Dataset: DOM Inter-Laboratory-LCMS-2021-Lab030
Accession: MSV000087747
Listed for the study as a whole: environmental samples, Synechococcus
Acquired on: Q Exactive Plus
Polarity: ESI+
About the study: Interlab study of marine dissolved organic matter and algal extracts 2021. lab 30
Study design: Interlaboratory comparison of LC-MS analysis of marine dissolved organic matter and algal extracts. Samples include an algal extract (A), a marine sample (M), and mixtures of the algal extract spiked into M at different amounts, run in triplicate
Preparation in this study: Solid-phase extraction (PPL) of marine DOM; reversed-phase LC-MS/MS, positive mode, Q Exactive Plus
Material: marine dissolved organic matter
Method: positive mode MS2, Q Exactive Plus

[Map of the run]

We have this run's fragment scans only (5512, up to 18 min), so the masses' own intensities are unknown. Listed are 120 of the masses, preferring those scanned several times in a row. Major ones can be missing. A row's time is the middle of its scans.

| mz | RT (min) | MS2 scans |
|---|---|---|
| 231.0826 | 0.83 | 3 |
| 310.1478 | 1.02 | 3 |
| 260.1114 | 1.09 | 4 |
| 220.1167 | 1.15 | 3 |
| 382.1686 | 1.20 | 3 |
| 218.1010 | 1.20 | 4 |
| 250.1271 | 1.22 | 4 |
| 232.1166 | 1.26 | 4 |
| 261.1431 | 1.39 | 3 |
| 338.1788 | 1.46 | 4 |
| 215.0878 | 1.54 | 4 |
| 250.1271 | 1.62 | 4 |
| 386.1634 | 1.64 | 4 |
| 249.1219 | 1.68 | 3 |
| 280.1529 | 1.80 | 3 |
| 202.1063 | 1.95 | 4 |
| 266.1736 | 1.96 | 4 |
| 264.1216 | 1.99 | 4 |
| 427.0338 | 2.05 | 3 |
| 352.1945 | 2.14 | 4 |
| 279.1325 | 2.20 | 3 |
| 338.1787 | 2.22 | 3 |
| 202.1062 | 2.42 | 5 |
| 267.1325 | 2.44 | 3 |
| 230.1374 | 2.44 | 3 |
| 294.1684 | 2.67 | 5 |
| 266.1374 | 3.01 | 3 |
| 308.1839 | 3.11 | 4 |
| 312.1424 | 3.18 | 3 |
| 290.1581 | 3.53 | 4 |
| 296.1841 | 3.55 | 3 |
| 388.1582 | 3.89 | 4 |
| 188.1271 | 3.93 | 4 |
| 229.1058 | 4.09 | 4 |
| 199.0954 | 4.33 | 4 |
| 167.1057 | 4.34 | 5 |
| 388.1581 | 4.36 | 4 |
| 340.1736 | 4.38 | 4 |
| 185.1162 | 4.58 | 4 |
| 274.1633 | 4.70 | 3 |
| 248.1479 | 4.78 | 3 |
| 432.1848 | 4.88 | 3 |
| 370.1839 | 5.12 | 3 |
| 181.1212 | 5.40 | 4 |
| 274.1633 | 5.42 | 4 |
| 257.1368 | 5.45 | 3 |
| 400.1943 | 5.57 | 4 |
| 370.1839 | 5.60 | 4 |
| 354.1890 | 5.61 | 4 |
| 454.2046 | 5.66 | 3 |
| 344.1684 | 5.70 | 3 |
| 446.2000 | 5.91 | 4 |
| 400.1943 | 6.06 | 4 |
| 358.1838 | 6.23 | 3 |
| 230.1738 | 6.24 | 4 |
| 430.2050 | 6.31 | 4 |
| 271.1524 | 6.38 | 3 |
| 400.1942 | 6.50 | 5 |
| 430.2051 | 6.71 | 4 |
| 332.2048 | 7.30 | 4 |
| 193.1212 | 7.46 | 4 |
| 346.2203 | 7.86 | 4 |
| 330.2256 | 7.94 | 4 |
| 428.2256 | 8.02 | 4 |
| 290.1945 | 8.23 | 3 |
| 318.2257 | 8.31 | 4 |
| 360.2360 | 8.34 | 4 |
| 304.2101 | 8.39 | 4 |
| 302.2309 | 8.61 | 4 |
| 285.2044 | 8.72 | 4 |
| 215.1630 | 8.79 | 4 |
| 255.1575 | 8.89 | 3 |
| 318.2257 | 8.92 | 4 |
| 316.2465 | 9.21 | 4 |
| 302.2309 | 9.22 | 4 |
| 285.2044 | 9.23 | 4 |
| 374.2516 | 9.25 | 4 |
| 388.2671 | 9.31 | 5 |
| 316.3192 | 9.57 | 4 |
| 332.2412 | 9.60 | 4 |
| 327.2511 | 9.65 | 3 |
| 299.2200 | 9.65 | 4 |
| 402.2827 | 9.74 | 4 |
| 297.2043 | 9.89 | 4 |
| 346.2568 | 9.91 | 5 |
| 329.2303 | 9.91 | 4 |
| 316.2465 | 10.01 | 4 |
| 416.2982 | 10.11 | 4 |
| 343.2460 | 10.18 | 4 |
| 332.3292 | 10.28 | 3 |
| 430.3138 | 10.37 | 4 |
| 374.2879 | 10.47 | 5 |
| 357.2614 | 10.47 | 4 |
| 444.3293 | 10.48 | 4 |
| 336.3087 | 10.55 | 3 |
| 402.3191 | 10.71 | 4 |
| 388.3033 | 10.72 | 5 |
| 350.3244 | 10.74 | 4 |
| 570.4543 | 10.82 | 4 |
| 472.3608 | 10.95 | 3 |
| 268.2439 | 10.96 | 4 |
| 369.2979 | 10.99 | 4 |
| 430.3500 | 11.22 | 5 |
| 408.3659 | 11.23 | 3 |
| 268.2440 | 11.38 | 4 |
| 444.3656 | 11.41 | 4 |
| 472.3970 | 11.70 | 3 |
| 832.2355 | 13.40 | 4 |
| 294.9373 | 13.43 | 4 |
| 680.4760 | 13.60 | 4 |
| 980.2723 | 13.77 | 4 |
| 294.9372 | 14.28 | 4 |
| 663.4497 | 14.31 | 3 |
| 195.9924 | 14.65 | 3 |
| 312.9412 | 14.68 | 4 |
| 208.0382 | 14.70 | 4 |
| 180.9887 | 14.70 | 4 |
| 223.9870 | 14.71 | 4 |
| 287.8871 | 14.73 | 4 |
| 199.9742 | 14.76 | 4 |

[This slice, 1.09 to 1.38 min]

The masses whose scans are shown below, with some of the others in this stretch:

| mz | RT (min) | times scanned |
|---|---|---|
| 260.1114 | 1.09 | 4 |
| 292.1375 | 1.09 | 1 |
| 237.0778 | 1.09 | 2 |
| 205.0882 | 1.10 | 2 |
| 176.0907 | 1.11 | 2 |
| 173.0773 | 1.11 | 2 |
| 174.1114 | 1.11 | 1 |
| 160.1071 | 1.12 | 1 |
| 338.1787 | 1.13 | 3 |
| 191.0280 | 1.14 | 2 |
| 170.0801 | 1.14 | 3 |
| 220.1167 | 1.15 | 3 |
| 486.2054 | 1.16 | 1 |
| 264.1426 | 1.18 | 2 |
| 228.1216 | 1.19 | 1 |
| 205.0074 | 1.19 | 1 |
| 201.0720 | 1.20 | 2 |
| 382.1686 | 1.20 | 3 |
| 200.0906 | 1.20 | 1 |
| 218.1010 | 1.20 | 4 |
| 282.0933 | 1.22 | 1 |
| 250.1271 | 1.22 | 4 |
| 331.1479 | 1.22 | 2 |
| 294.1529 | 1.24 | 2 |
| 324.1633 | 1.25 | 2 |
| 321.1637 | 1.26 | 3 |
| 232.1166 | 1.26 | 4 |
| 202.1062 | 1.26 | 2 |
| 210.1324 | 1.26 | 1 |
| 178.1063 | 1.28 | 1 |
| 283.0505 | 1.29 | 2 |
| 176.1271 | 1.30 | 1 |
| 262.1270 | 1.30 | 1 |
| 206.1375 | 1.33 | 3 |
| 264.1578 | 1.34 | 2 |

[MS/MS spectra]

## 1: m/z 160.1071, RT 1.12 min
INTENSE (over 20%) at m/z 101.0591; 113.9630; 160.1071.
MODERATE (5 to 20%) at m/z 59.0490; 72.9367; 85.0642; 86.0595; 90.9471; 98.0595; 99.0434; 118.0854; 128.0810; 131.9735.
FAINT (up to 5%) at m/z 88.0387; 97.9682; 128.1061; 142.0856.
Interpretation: Ion C6H14N3O2+, likely [M+H]+ of C6H13N3O2; structure open. Confidence 0.97.
Candidates for C6H13N3O2 [M+H]+, with the chance of each:
  Guanidinobutyric acid methyl ester, COC(=O)CCCNC(=N)N: 0.35
  other: 0.65

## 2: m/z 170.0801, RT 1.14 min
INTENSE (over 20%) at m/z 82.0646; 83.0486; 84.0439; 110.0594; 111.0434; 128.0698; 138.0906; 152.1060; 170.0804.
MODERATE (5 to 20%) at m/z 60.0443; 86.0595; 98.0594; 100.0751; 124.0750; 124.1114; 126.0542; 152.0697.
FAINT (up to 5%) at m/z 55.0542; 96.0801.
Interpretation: Composition C8H12NO3+; not identified further. May be an in-source fragment. Confidence 1.00.

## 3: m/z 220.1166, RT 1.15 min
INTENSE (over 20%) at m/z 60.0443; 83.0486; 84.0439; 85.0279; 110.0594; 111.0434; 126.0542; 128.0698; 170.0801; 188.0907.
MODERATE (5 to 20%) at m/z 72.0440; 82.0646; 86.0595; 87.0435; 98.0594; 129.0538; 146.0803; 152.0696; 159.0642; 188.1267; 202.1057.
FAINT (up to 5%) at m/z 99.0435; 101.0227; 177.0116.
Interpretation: Ion C9H18NO5+, likely [M+H]+ of C9H17NO5; structure open. Confidence 0.97.

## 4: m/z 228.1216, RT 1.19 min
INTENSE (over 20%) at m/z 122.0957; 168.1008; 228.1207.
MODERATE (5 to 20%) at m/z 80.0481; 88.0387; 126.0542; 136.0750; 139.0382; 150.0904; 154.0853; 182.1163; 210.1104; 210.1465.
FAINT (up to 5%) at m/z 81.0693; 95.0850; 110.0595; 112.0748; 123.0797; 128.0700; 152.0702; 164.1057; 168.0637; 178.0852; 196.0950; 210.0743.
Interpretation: Composition C11H18NO4+; not identified further. Confidence 1.00.

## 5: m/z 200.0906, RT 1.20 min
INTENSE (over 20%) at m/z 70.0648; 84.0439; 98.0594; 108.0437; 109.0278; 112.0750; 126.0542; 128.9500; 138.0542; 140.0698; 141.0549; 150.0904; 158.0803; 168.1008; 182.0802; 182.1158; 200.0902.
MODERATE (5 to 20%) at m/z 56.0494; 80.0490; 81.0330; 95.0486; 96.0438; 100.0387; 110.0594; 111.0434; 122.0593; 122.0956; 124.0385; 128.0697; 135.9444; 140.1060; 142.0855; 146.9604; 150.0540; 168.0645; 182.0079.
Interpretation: Composition C9H14NO4+; not identified further. May be an in-source fragment. Confidence 1.00.

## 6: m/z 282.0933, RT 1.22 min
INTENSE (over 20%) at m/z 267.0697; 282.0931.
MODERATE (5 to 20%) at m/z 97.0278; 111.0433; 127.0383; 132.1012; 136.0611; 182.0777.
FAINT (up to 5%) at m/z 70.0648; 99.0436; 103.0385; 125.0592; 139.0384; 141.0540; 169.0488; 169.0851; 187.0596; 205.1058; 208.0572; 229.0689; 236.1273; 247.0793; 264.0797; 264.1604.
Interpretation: Ion C11H17NNaO6+, likely [M+Na]+ of C11H17NO6; structure open. Confidence 0.90. Likely class: Carboxylic acids and derivatives. This ion alone may not settle the call.

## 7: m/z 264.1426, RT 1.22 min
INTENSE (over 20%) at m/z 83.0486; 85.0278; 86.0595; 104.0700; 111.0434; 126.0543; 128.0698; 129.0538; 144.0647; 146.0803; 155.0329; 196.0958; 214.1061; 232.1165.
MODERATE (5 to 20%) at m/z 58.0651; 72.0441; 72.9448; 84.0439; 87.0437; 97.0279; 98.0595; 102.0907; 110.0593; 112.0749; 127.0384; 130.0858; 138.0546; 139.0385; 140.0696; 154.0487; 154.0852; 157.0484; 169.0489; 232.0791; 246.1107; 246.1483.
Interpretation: Ion C11H22NO6+, likely [M+H]+ of C11H21NO6; structure open. Confidence 0.96.

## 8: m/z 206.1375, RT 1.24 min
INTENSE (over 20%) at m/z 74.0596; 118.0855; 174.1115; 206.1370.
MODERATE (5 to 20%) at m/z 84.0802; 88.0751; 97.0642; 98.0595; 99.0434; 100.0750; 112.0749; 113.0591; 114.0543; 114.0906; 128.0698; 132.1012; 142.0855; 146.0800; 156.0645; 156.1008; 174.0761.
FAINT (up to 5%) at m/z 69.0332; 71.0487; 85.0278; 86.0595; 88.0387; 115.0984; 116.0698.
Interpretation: Composition C9H20NO4+; not identified further. Confidence 1.00.

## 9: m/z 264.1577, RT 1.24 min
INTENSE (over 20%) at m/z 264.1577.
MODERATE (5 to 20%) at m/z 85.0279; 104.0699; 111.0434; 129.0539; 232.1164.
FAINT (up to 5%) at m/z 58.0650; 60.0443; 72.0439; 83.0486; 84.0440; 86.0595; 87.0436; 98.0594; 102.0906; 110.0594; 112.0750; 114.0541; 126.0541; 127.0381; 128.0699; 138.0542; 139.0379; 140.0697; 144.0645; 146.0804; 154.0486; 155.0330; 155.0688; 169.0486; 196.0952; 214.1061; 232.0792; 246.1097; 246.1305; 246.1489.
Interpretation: Composition C15H22NO3+; not identified further. Confidence 1.00.

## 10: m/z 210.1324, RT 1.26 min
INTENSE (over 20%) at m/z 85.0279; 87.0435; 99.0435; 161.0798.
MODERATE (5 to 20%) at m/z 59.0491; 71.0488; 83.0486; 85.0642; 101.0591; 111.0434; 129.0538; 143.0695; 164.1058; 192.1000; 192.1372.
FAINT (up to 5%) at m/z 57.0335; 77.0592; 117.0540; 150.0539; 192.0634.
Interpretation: Ion C8H20NO5+, likely [M+NH4]+ of C8H16O5; structure open. Confidence 0.96.

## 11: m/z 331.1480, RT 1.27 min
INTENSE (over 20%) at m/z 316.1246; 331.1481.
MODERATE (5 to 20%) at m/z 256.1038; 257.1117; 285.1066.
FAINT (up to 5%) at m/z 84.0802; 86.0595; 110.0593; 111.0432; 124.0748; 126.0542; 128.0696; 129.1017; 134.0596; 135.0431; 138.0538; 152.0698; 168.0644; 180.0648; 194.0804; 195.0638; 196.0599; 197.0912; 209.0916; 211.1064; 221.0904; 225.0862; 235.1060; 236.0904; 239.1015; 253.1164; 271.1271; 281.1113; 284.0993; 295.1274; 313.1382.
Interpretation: Ion C14H23N2O7+, likely [M+H]+ of C14H22N2O7; structure open. Confidence 0.95.

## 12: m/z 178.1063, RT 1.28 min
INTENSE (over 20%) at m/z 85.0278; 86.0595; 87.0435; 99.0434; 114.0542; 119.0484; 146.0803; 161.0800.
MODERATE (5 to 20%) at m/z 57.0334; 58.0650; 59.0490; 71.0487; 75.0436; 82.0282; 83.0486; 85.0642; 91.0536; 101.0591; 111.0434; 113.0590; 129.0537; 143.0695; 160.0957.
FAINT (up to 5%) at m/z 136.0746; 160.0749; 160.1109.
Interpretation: Composition C7H16NO4+; not identified further. Confidence 1.00.

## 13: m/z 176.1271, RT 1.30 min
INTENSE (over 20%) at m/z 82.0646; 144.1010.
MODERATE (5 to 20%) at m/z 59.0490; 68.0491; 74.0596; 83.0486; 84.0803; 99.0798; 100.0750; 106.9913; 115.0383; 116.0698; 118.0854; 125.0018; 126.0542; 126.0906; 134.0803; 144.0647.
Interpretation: Ion C8H18NO3+, likely [M+H]+ of C8H17NO3; structure open. Confidence 0.98.

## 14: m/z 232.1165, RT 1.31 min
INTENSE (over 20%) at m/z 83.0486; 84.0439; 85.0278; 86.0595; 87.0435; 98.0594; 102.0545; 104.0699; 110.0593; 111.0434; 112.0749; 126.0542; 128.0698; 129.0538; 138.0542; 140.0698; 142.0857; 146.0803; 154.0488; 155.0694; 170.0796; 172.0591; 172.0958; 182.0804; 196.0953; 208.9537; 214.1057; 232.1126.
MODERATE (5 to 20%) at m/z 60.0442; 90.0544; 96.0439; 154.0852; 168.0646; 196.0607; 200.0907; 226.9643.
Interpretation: Composition C10H18NO5+; not identified further. Confidence 1.00.

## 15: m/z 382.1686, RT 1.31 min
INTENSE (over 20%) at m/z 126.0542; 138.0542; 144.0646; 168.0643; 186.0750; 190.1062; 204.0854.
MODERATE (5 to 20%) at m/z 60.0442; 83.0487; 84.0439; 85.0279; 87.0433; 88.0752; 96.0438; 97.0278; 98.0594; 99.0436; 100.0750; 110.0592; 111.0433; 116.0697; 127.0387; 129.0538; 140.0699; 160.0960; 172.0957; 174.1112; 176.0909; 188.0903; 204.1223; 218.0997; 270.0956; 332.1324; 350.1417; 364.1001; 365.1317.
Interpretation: Ion C15H28NO10+, likely [M+H]+ of C15H27NO10; structure open. Confidence 0.96. Likely class: Organooxygen compounds.

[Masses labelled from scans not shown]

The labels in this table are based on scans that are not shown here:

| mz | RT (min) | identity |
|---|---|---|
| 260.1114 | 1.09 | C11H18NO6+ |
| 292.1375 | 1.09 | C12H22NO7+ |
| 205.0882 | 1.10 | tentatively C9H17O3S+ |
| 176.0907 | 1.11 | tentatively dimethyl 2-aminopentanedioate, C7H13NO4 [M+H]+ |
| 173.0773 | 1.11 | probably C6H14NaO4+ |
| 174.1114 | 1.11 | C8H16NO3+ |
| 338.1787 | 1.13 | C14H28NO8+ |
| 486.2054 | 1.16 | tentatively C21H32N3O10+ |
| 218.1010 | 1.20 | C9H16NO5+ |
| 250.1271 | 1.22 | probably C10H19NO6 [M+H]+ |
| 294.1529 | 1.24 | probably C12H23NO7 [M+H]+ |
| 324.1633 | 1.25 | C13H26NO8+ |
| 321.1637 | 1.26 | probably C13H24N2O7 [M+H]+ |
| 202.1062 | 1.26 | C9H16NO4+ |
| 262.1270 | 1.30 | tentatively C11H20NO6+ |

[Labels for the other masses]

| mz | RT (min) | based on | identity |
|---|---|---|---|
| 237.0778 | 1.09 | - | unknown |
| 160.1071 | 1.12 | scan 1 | probably C6H13N3O2 [M+H]+ |
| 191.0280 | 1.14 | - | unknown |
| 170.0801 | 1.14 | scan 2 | C8H12NO3+ |
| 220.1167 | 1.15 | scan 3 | probably C9H17NO5 [M+H]+ |
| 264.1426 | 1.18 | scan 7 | probably C11H21NO6 [M+H]+ |
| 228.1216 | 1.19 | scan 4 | C11H18NO4+ |
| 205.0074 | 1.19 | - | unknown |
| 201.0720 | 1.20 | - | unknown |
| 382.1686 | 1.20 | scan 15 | probably C15H27NO10 [M+H]+ |
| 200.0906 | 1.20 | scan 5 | C9H14NO4+ |
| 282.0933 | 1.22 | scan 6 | probably C11H17NO6 [M+Na]+ |
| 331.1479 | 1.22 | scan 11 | probably C14H22N2O7 [M+H]+ |
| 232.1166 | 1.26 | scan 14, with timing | probably [M+H-H2O]+ of the molecule that gives 250.1271 (C10H19NO6) |
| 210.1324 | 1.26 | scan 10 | probably C8H16O5 [M+NH4]+ |
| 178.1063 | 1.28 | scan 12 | C7H16NO4+ |
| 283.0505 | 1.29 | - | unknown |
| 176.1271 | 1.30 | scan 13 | probably C8H17NO3 [M+H]+ |
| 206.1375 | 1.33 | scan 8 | C9H20NO4+ |
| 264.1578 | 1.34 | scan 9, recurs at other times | C15H22NO3+ (perhaps background, or a peak's tail) |

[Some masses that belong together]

- At 1.22 min, 2 masses probably come from one molecule, C10H19NO6: 250.1271 [M+H]+ and 232.1166 [M+H-H2O]+.